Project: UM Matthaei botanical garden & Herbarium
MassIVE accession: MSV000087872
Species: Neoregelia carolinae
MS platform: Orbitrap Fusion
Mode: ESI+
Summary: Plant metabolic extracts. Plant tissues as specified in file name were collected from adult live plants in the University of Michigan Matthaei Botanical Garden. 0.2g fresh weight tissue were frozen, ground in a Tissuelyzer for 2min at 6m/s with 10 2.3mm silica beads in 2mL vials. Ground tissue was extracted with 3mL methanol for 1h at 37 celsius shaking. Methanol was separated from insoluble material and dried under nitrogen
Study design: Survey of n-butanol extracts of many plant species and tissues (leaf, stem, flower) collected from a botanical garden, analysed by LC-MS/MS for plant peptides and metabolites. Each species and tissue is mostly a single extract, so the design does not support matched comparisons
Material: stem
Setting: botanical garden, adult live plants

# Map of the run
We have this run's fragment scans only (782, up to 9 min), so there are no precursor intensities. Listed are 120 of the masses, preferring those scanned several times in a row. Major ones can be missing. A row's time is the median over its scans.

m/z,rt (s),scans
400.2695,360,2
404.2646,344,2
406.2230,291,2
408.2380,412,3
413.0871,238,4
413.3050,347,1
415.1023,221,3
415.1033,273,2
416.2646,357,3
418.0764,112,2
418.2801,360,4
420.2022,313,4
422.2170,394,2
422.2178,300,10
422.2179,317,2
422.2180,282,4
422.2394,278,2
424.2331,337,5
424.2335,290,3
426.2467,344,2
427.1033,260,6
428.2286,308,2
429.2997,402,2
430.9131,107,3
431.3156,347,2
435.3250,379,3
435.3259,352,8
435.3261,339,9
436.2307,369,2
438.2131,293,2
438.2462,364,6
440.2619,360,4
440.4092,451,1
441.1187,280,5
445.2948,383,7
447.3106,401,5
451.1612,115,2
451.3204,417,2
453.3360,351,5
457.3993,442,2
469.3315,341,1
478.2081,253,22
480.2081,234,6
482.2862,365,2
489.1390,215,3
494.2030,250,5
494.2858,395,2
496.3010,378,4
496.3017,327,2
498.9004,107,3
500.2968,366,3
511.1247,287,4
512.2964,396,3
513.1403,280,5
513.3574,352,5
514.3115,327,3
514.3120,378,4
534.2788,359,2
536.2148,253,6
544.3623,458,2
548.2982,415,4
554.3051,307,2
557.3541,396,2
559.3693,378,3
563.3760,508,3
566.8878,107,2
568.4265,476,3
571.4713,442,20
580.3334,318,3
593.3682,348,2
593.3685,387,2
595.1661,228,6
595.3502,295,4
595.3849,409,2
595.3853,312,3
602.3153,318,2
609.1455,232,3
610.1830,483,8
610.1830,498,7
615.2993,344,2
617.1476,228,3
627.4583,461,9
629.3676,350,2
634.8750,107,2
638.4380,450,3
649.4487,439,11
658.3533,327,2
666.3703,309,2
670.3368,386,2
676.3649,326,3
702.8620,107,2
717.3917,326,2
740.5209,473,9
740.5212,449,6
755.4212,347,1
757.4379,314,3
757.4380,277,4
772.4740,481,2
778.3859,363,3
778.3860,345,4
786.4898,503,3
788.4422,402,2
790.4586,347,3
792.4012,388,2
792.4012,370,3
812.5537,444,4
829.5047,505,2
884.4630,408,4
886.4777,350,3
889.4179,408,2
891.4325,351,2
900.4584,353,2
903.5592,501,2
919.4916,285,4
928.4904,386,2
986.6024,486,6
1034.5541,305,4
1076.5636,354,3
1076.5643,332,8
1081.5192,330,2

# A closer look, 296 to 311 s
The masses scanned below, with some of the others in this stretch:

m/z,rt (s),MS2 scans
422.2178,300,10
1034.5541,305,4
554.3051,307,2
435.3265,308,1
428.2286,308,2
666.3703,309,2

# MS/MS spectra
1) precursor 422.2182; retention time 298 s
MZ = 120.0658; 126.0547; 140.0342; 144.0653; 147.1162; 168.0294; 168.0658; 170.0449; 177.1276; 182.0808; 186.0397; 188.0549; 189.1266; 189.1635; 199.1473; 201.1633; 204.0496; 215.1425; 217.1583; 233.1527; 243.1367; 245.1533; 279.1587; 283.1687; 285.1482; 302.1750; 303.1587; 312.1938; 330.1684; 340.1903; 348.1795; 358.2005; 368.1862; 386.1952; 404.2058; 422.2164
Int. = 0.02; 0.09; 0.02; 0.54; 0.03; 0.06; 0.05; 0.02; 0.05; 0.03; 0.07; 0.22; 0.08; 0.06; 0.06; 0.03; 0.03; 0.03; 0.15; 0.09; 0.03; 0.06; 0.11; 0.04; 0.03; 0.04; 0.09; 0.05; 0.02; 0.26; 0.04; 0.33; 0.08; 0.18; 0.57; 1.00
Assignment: C22H32NO7+; most likely C22H31NO7 as [M+H]+. No structure assigned.
Peaks:
- 422.2164 precursor
- 404.2058 C22H30NO6+ (H2O lost)
- 386.1952 C22H28NO5+ (2 H2O lost)
- 368.1862 C22H26NO4+ (3 H2O lost)
- 358.2005 C21H28NO4+ (CH2O2 + H2O lost)
- 348.1795 C19H26NO5+ (C3H6O2 lost)
- 340.1903 C21H26NO3+
- 303.1587 C18H23O4+ (C4H9NO3 lost)
- 302.1750 C18H24NO3+ (C4H8O4 lost)
- 285.1482 C18H21O3+ (C4H11NO4 lost)
- 283.1687 C19H23O2+ (C3H9NO5 lost)
- 279.1587 C16H23O4+ (C6H9NO3 lost)
- 245.1533 C16H21O2+ (C6H11NO5 lost)
- 233.1527 C15H21O2+ (C7H11NO5 lost)
- 217.1583 C15H21O+
- 215.1425 C15H19O+
- 204.0496 C7H10NO6+
- 201.1633 C15H21+
- 199.1473 C15H19+
- 189.1635 C14H21+
- 189.1266 C13H17O+
- 188.0549 C7H10NO5+
- 186.0397 C7H8NO5+
- 182.0808 C9H12NO3+
- 177.1276 C12H17O+
- 168.0658 C8H10NO3+
- 168.0294 C7H6NO4+
- 147.1162 C11H15+
- 144.0653 C6H10NO3+
- 126.0547 C6H8NO2+
- 120.0658 C4H10NO3+

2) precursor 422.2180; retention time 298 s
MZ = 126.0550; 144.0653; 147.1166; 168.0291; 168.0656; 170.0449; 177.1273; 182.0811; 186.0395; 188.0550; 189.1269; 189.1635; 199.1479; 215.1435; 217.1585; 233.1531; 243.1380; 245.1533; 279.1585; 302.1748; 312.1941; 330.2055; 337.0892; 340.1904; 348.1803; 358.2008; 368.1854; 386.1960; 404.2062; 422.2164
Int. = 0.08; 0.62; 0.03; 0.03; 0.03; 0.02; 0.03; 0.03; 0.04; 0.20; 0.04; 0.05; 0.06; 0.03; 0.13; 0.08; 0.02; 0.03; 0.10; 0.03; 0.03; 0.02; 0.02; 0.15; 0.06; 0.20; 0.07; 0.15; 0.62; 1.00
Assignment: C22H32NO7+; most likely C22H31NO7 as [M+H]+. No structure assigned.
Peaks:
- 422.2164 precursor
- 404.2062 C22H30NO6+ (H2O lost)
- 386.1960 C22H28NO5+ (2 H2O lost)
- 368.1854 C22H26NO4+ (3 H2O lost)
- 358.2008 C21H28NO4+ (CH2O2 + H2O lost)
- 348.1803 C19H26NO5+ (C3H6O2 lost)
- 340.1904 C21H26NO3+
- 302.1748 C18H24NO3+ (C4H8O4 lost)
- 279.1585 C16H23O4+ (C6H9NO3 lost)
- 245.1533 C16H21O2+ (C6H11NO5 lost)
- 243.1380 C16H19O2+ (C6H13NO5 lost)
- 233.1531 C15H21O2+ (C7H11NO5 lost)
- 217.1585 C15H21O+
- 215.1435 C15H19O+
- 199.1479 C15H19+
- 189.1635 C14H21+
- 189.1269 C13H17O+
- 188.0550 C7H10NO5+
- 186.0395 C7H8NO5+
- 182.0811 C9H12NO3+
- 177.1273 C12H17O+
- 168.0656 C8H10NO3+
- 168.0291 C7H6NO4+
- 147.1166 C11H15+
- 144.0653 C6H10NO3+
- 126.0550 C6H8NO2+

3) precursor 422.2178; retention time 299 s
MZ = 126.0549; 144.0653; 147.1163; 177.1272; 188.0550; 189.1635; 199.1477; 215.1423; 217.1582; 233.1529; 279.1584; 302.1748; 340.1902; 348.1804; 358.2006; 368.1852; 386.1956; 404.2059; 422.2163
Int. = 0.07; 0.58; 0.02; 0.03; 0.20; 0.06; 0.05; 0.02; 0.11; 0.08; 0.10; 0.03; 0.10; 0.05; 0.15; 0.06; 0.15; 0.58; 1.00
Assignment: C22H32NO7+; most likely C22H31NO7 as [M+H]+. No structure assigned.
Peaks:
- 422.2163 precursor
- 404.2059 C22H30NO6+ (H2O lost)
- 386.1956 C22H28NO5+ (2 H2O lost)
- 368.1852 C22H26NO4+ (3 H2O lost)
- 358.2006 C21H28NO4+ (CH2O2 + H2O lost)
- 348.1804 C19H26NO5+ (C3H6O2 lost)
- 340.1902 C21H26NO3+
- 302.1748 C18H24NO3+ (C4H8O4 lost)
- 279.1584 C16H23O4+ (C6H9NO3 lost)
- 233.1529 C15H21O2+ (C7H11NO5 lost)
- 217.1582 C15H21O+
- 199.1477 C15H19+
- 189.1635 C14H21+
- 188.0550 C7H10NO5+
- 177.1272 C12H17O+
- 144.0653 C6H10NO3+
- 126.0549 C6H8NO2+

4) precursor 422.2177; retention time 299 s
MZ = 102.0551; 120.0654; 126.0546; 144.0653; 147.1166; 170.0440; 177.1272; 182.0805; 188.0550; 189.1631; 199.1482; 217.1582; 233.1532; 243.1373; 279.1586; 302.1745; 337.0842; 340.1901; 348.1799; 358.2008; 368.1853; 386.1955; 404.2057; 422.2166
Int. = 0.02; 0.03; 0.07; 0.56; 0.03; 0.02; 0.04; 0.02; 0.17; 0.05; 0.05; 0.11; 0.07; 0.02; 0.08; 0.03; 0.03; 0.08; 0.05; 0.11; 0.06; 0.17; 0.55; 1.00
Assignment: C22H32NO7+; most likely C22H31NO7 as [M+H]+. No structure assigned.
Peaks:
- 422.2166 precursor
- 404.2057 C22H30NO6+ (H2O lost)
- 386.1955 C22H28NO5+ (2 H2O lost)
- 368.1853 C22H26NO4+ (3 H2O lost)
- 358.2008 C21H28NO4+ (CH2O2 + H2O lost)
- 348.1799 C19H26NO5+ (C3H6O2 lost)
- 340.1901 C21H26NO3+
- 302.1745 C18H24NO3+ (C4H8O4 lost)
- 279.1586 C16H23O4+ (C6H9NO3 lost)
- 243.1373 C16H19O2+ (C6H13NO5 lost)
- 233.1532 C15H21O2+ (C7H11NO5 lost)
- 217.1582 C15H21O+
- 199.1482 C15H19+
- 189.1631 C14H21+
- 188.0550 C7H10NO5+
- 177.1272 C12H17O+
- 147.1166 C11H15+
- 144.0653 C6H10NO3+
- 126.0546 C6H8NO2+
- 120.0654 C4H10NO3+

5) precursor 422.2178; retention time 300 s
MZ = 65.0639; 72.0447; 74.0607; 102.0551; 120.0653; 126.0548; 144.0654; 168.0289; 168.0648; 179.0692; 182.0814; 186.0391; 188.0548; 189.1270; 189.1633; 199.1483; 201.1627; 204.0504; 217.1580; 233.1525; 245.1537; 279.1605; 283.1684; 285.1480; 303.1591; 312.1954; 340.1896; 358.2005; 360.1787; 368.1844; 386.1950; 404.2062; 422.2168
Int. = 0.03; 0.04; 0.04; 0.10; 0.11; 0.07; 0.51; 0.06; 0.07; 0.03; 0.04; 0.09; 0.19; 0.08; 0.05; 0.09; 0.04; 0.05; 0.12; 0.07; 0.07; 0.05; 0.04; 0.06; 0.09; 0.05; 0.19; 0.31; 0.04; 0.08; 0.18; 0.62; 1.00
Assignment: C22H32NO7+; most likely C22H31NO7 as [M+H]+. No structure assigned.
Peaks:
- 422.2168 precursor
- 404.2062 C22H30NO6+ (H2O lost)
- 386.1950 C22H28NO5+ (2 H2O lost)
- 368.1844 C22H26NO4+ (3 H2O lost)
- 358.2005 C21H28NO4+ (CH2O2 + H2O lost)
- 340.1896 C21H26NO3+
- 312.1954 C20H26NO2+ (C2H6O5 lost)
- 303.1591 C18H23O4+ (C4H9NO3 lost)
- 285.1480 C18H21O3+ (C4H11NO4 lost)
- 283.1684 C19H23O2+ (C3H9NO5 lost)
- 279.1605 C16H23O4+ (C6H9NO3 lost)
- 245.1537 C16H21O2+ (C6H11NO5 lost)
- 217.1580 C15H21O+
- 204.0504 C7H10NO6+
- 199.1483 C15H19+
- 189.1633 C14H21+
- 189.1270 C13H17O+
- 188.0548 C7H10NO5+
- 186.0391 C7H8NO5+
- 182.0814 C9H12NO3+
- 168.0648 C8H10NO3+
- 168.0289 C7H6NO4+
- 144.0654 C6H10NO3+
- 126.0548 C6H8NO2+
- 120.0653 C4H10NO3+
- 102.0551 C4H8NO2+
- 74.0607 C3H8NO+
- 72.0447 C3H6NO+

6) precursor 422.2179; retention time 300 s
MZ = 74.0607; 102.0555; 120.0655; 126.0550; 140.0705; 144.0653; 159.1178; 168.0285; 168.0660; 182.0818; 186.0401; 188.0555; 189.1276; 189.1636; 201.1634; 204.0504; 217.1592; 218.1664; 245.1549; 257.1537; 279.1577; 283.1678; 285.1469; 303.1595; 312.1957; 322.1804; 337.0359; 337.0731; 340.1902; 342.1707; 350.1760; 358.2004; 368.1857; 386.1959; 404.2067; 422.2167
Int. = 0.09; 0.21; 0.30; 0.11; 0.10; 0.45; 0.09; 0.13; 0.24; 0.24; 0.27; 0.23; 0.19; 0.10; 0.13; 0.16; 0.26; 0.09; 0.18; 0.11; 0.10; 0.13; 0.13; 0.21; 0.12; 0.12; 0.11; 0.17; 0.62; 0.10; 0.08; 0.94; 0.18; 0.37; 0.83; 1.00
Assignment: C22H32NO7+; most likely C22H31NO7 as [M+H]+. No structure assigned.
Peaks:
- 422.2167 precursor
- 404.2067 C22H30NO6+ (H2O lost)
- 386.1959 C22H28NO5+ (2 H2O lost)
- 368.1857 C22H26NO4+ (3 H2O lost)
- 358.2004 C21H28NO4+ (CH2O2 + H2O lost)
- 350.1760 C22H24NO3+
- 342.1707 C20H24NO4+
- 340.1902 C21H26NO3+
- 322.1804 C21H24NO2+
- 312.1957 C20H26NO2+ (C2H6O5 lost)
- 303.1595 C18H23O4+ (C4H9NO3 lost)
- 257.1537 C17H21O2+ (C5H11NO5 lost)
- 245.1549 C16H21O2+ (C6H11NO5 lost)
- 218.1664 C15H22O+•
- 217.1592 C15H21O+
- 204.0504 C7H10NO6+
- 201.1634 C15H21+
- 189.1636 C14H21+
- 189.1276 C13H17O+
- 188.0555 C7H10NO5+
- 186.0401 C7H8NO5+
- 182.0818 C9H12NO3+
- 168.0660 C8H10NO3+
- 168.0285 C7H6NO4+
- 159.1178 C12H15+
- 144.0653 C6H10NO3+
- 140.0705 C7H10NO2+
- 126.0550 C6H8NO2+
- 120.0655 C4H10NO3+
- 102.0555 C4H8NO2+
- 74.0607 C3H8NO+

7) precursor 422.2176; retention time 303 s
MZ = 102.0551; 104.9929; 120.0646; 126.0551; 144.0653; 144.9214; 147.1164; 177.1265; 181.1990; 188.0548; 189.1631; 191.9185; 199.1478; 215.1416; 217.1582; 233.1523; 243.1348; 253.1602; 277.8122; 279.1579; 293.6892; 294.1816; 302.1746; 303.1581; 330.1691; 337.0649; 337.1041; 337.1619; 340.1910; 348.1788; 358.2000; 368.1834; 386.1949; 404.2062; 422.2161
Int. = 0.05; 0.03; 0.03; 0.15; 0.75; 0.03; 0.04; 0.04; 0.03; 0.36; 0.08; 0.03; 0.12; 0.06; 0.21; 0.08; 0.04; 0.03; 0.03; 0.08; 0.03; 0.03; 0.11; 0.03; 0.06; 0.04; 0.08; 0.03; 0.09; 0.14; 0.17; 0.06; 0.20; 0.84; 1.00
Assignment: C22H32NO7+; most likely C22H31NO7 as [M+H]+. No structure assigned.
Peaks:
- 422.2161 precursor
- 404.2062 C22H30NO6+ (H2O lost)
- 386.1949 C22H28NO5+ (2 H2O lost)
- 358.2000 C21H28NO4+ (CH2O2 + H2O lost)
- 340.1910 C21H26NO3+
- 330.1691 C19H24NO4+ (C3H8O3 lost)
- 302.1746 C18H24NO3+ (C4H8O4 lost)
- 217.1582 C15H21O+
- 199.1478 C15H19+
- 189.1631 C14H21+
- 188.0548 C7H10NO5+
- 147.1164 C11H15+
- 144.0653 C6H10NO3+
- 126.0551 C6H8NO2+
- 102.0551 C4H8NO2+

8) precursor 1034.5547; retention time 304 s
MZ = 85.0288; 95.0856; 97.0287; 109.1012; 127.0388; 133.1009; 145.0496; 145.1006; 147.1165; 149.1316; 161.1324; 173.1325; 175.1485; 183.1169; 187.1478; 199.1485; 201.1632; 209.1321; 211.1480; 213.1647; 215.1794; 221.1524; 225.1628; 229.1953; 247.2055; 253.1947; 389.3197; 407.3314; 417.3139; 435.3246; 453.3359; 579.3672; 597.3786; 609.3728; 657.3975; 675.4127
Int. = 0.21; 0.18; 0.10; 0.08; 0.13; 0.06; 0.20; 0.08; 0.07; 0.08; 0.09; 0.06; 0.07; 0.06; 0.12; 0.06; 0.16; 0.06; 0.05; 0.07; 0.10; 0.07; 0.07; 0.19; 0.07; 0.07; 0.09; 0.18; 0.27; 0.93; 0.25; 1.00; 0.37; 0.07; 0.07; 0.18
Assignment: C50H84NO21+; most likely C50H80O21 as [M+NH4]+. No structure assigned.
Peaks:
- 675.4127 C38H59O10+
- 657.3975 C38H57O9+
- 597.3786 C36H53O7+
- 453.3359 C30H45O3+
- 435.3246 C30H43O2+
- 417.3139 C30H41O+
- 407.3314 C29H43O+
- 389.3197 C29H41+
- 253.1947 C19H25+
- 247.2055 C17H27O+
- 229.1953 C17H25+
- 225.1628 C17H21+
- 215.1794 C16H23+
- 213.1647 C16H21+
- 211.1480 C16H19+
- 209.1321 C16H17+
- 201.1632 C15H21+
- 199.1485 C15H19+
- 187.1478 C14H19+
- 183.1169 C14H15+
- 175.1485 C13H19+
- 173.1325 C13H17+
- 161.1324 C12H17+
- 149.1316 C11H17+
- 147.1165 C11H15+
- 145.1006 C11H13+
- 145.0496 C6H9O4+
- 133.1009 C10H13+
- 127.0388 C6H7O3+
- 109.1012 C8H13+
- 97.0287 C5H5O2+
- 95.0856 C7H11+
- 85.0288 C4H5O2+

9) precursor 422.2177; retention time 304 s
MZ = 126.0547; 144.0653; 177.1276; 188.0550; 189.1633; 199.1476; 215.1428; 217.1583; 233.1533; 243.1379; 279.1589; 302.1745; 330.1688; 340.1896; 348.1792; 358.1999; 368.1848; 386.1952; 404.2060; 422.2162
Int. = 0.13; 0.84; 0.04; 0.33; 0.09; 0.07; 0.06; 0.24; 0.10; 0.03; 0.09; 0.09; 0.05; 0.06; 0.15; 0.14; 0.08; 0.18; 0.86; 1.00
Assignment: C22H32NO7+; most likely C22H31NO7 as [M+H]+. No structure assigned.
Peaks:
- 422.2162 precursor
- 404.2060 C22H30NO6+ (H2O lost)
- 386.1952 C22H28NO5+ (2 H2O lost)
- 368.1848 C22H26NO4+ (3 H2O lost)
- 358.1999 C21H28NO4+ (CH2O2 + H2O lost)
- 348.1792 C19H26NO5+ (C3H6O2 lost)
- 340.1896 C21H26NO3+
- 330.1688 C19H24NO4+ (C3H8O3 lost)
- 302.1745 C18H24NO3+ (C4H8O4 lost)
- 279.1589 C16H23O4+ (C6H9NO3 lost)
- 233.1533 C15H21O2+ (C7H11NO5 lost)
- 217.1583 C15H21O+
- 215.1428 C15H19O+
- 199.1476 C15H19+
- 189.1633 C14H21+
- 188.0550 C7H10NO5+
- 177.1276 C12H17O+
- 144.0653 C6H10NO3+
- 126.0547 C6H8NO2+

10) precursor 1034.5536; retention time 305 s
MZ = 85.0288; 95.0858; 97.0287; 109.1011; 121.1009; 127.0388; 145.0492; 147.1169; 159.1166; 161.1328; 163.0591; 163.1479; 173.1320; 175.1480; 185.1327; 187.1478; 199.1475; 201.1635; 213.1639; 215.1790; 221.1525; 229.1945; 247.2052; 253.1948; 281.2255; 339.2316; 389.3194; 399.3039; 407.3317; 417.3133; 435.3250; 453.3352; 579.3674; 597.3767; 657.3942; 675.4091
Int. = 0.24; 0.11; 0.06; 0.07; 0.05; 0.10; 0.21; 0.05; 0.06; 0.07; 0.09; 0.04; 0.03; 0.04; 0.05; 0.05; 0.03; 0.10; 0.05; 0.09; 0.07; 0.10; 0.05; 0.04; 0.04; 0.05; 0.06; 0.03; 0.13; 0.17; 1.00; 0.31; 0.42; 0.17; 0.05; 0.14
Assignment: C50H84NO21+; most likely C50H80O21 as [M+NH4]+. No structure assigned.
Peaks:
- 675.4091 C38H59O10+
- 597.3767 C36H53O7+
- 453.3352 C30H45O3+
- 435.3250 C30H43O2+
- 407.3317 C29H43O+
- 389.3194 C29H41+
- 339.2316 C23H31O2+
- 281.2255 C21H29+
- 253.1948 C19H25+
- 247.2052 C17H27O+
- 229.1945 C17H25+
- 215.1790 C16H23+
- 213.1639 C16H21+
- 201.1635 C15H21+
- 187.1478 C14H19+
- 185.1327 C14H17+
- 175.1480 C13H19+
- 161.1328 C12H17+
- 159.1166 C12H15+
- 147.1169 C11H15+
- 145.0492 C6H9O4+
- 127.0388 C6H7O3+
- 121.1009 C9H13+
- 109.1011 C8H13+
- 97.0287 C5H5O2+
- 95.0858 C7H11+
- 85.0288 C4H5O2+

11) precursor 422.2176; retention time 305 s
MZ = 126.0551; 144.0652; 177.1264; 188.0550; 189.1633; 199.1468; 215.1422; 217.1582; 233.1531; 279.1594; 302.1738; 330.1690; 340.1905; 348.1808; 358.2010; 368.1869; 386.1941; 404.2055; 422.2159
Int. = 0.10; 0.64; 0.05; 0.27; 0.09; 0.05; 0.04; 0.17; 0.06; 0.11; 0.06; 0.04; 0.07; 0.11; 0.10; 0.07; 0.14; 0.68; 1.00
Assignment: C22H32NO7+; most likely C22H31NO7 as [M+H]+. No structure assigned.
Peaks:
- 422.2159 precursor
- 404.2055 C22H30NO6+ (H2O lost)
- 368.1869 C22H26NO4+ (3 H2O lost)
- 358.2010 C21H28NO4+ (CH2O2 + H2O lost)
- 348.1808 C19H26NO5+ (C3H6O2 lost)
- 340.1905 C21H26NO3+
- 330.1690 C19H24NO4+ (C3H8O3 lost)
- 302.1738 C18H24NO3+ (C4H8O4 lost)
- 279.1594 C16H23O4+ (C6H9NO3 lost)
- 233.1531 C15H21O2+ (C7H11NO5 lost)
- 217.1582 C15H21O+
- 215.1422 C15H19O+
- 189.1633 C14H21+
- 188.0550 C7H10NO5+
- 144.0652 C6H10NO3+
- 126.0551 C6H8NO2+

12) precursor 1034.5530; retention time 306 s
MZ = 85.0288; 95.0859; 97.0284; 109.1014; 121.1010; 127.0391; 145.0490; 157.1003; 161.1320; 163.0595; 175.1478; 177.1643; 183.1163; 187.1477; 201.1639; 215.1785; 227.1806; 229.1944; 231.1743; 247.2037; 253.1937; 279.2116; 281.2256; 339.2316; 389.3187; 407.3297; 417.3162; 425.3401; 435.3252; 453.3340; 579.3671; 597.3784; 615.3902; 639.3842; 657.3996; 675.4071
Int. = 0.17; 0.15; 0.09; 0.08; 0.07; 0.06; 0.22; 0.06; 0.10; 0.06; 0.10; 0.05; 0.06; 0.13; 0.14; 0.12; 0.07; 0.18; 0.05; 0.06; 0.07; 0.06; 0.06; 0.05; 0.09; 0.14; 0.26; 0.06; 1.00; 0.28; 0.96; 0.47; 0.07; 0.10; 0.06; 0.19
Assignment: C50H84NO21+; most likely C50H80O21 as [M+NH4]+. No structure assigned.
Peaks:
- 657.3996 C38H57O9+
- 615.3902 C36H55O8+
- 597.3784 C36H53O7+
- 435.3252 C30H43O2+
- 425.3401 C29H45O2+
- 417.3162 C30H41O+
- 407.3297 C29H43O+
- 389.3187 C29H41+
- 339.2316 C23H31O2+
- 281.2256 C21H29+
- 279.2116 C21H27+
- 231.1743 C16H23O+
- 229.1944 C17H25+
- 227.1806 C17H23+
- 201.1639 C15H21+
- 187.1477 C14H19+
- 183.1163 C14H15+
- 177.1643 C13H21+
- 175.1478 C13H19+
- 163.0595 C6H11O5+
- 161.1320 C12H17+
- 157.1003 C12H13+
- 145.0490 C6H9O4+
- 127.0391 C6H7O3+
- 121.1010 C9H13+
- 109.1014 C8H13+
- 97.0284 C5H5O2+
- 95.0859 C7H11+
- 85.0288 C4H5O2+

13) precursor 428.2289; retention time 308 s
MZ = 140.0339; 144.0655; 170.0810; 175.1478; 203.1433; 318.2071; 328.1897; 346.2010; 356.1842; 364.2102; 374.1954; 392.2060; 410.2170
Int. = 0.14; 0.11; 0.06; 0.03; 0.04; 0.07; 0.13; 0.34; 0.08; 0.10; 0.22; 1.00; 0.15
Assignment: Ion formula C21H34NO8+; adduct and structure open.
Peaks:
- 410.2170 C21H32NO7+ (H2O lost)
- 392.2060 C21H30NO6+ (2 H2O lost)
- 374.1954 C21H28NO5+ (3 H2O lost)
- 346.2010 C20H28NO4+
- 328.1897 C20H26NO3+
- 318.2071 C19H28NO3+ (C2H6O5 lost)
- 203.1433 C14H19O+
- 170.0810 C8H12NO3+
- 144.0655 C6H10NO3+
- 140.0339 C6H6NO3+

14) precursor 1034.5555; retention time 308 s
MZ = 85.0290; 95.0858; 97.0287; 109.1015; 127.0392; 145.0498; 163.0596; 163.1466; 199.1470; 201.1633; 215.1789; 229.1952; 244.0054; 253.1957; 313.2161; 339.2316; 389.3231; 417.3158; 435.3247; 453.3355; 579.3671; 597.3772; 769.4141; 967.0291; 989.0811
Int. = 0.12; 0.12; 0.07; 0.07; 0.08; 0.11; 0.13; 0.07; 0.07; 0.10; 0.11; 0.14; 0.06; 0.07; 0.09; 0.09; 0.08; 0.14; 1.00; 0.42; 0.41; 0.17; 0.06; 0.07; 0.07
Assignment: C50H84NO21+; most likely C50H80O21 as [M+NH4]+. No structure assigned.
Peaks:
- 597.3772 C36H53O7+
- 453.3355 C30H45O3+
- 435.3247 C30H43O2+
- 417.3158 C30H41O+
- 339.2316 C23H31O2+
- 313.2161 C21H29O2+
- 253.1957 C19H25+
- 229.1952 C17H25+
- 215.1789 C16H23+
- 201.1633 C15H21+
- 163.0596 C6H11O5+
- 145.0498 C6H9O4+
- 127.0392 C6H7O3+
- 109.1015 C8H13+
- 97.0287 C5H5O2+
- 95.0858 C7H11+
- 85.0290 C4H5O2+

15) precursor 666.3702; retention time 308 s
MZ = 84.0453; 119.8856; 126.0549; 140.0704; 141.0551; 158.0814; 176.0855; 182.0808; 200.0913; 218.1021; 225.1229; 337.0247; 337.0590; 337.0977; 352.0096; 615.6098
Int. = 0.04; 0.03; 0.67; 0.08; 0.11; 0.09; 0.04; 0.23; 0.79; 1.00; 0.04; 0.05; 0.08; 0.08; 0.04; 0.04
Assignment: By mass alone: 158.0814 C7H12NO3+, 141.0551 C7H9O3+. No confident formula. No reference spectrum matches.

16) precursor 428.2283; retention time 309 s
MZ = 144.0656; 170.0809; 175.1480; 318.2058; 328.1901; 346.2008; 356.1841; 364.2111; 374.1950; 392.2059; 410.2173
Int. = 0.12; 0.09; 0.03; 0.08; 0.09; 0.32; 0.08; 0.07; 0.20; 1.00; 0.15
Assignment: Ion formula C21H34NO8+; adduct and structure open.
Peaks:
- 410.2173 C21H32NO7+ (H2O lost)
- 392.2059 C21H30NO6+ (2 H2O lost)
- 374.1950 C21H28NO5+ (3 H2O lost)
- 364.2111 C20H30NO5+ (CH2O2 + H2O lost)
- 346.2008 C20H28NO4+
- 328.1901 C20H26NO3+
- 318.2058 C19H28NO3+ (C2H6O5 lost)
- 170.0809 C8H12NO3+
- 144.0656 C6H10NO3+

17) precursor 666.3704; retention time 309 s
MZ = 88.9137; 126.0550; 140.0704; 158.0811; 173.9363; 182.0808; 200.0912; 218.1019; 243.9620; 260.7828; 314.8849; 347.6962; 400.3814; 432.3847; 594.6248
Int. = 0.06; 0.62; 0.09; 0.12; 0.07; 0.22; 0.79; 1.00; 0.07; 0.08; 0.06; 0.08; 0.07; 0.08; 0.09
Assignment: Ion formula probably C31H56NO14+. Another ion of the same compound would help confirm this.
Peaks:
- 432.3847 C28H50NO2+
- 218.1019 C9H16NO5+
- 200.0912 C9H14NO4+
- 182.0808 C9H12NO3+
- 158.0811 C7H12NO3+

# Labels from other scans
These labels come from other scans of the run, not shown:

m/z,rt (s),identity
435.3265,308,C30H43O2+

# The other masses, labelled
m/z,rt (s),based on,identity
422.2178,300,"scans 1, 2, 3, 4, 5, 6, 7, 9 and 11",probably C22H31NO7 [M+H]+
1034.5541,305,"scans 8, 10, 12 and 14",probably C50H80O21 [M+NH4]+
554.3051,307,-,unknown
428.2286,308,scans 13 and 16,C21H34NO8+
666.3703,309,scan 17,tentatively C31H56NO14+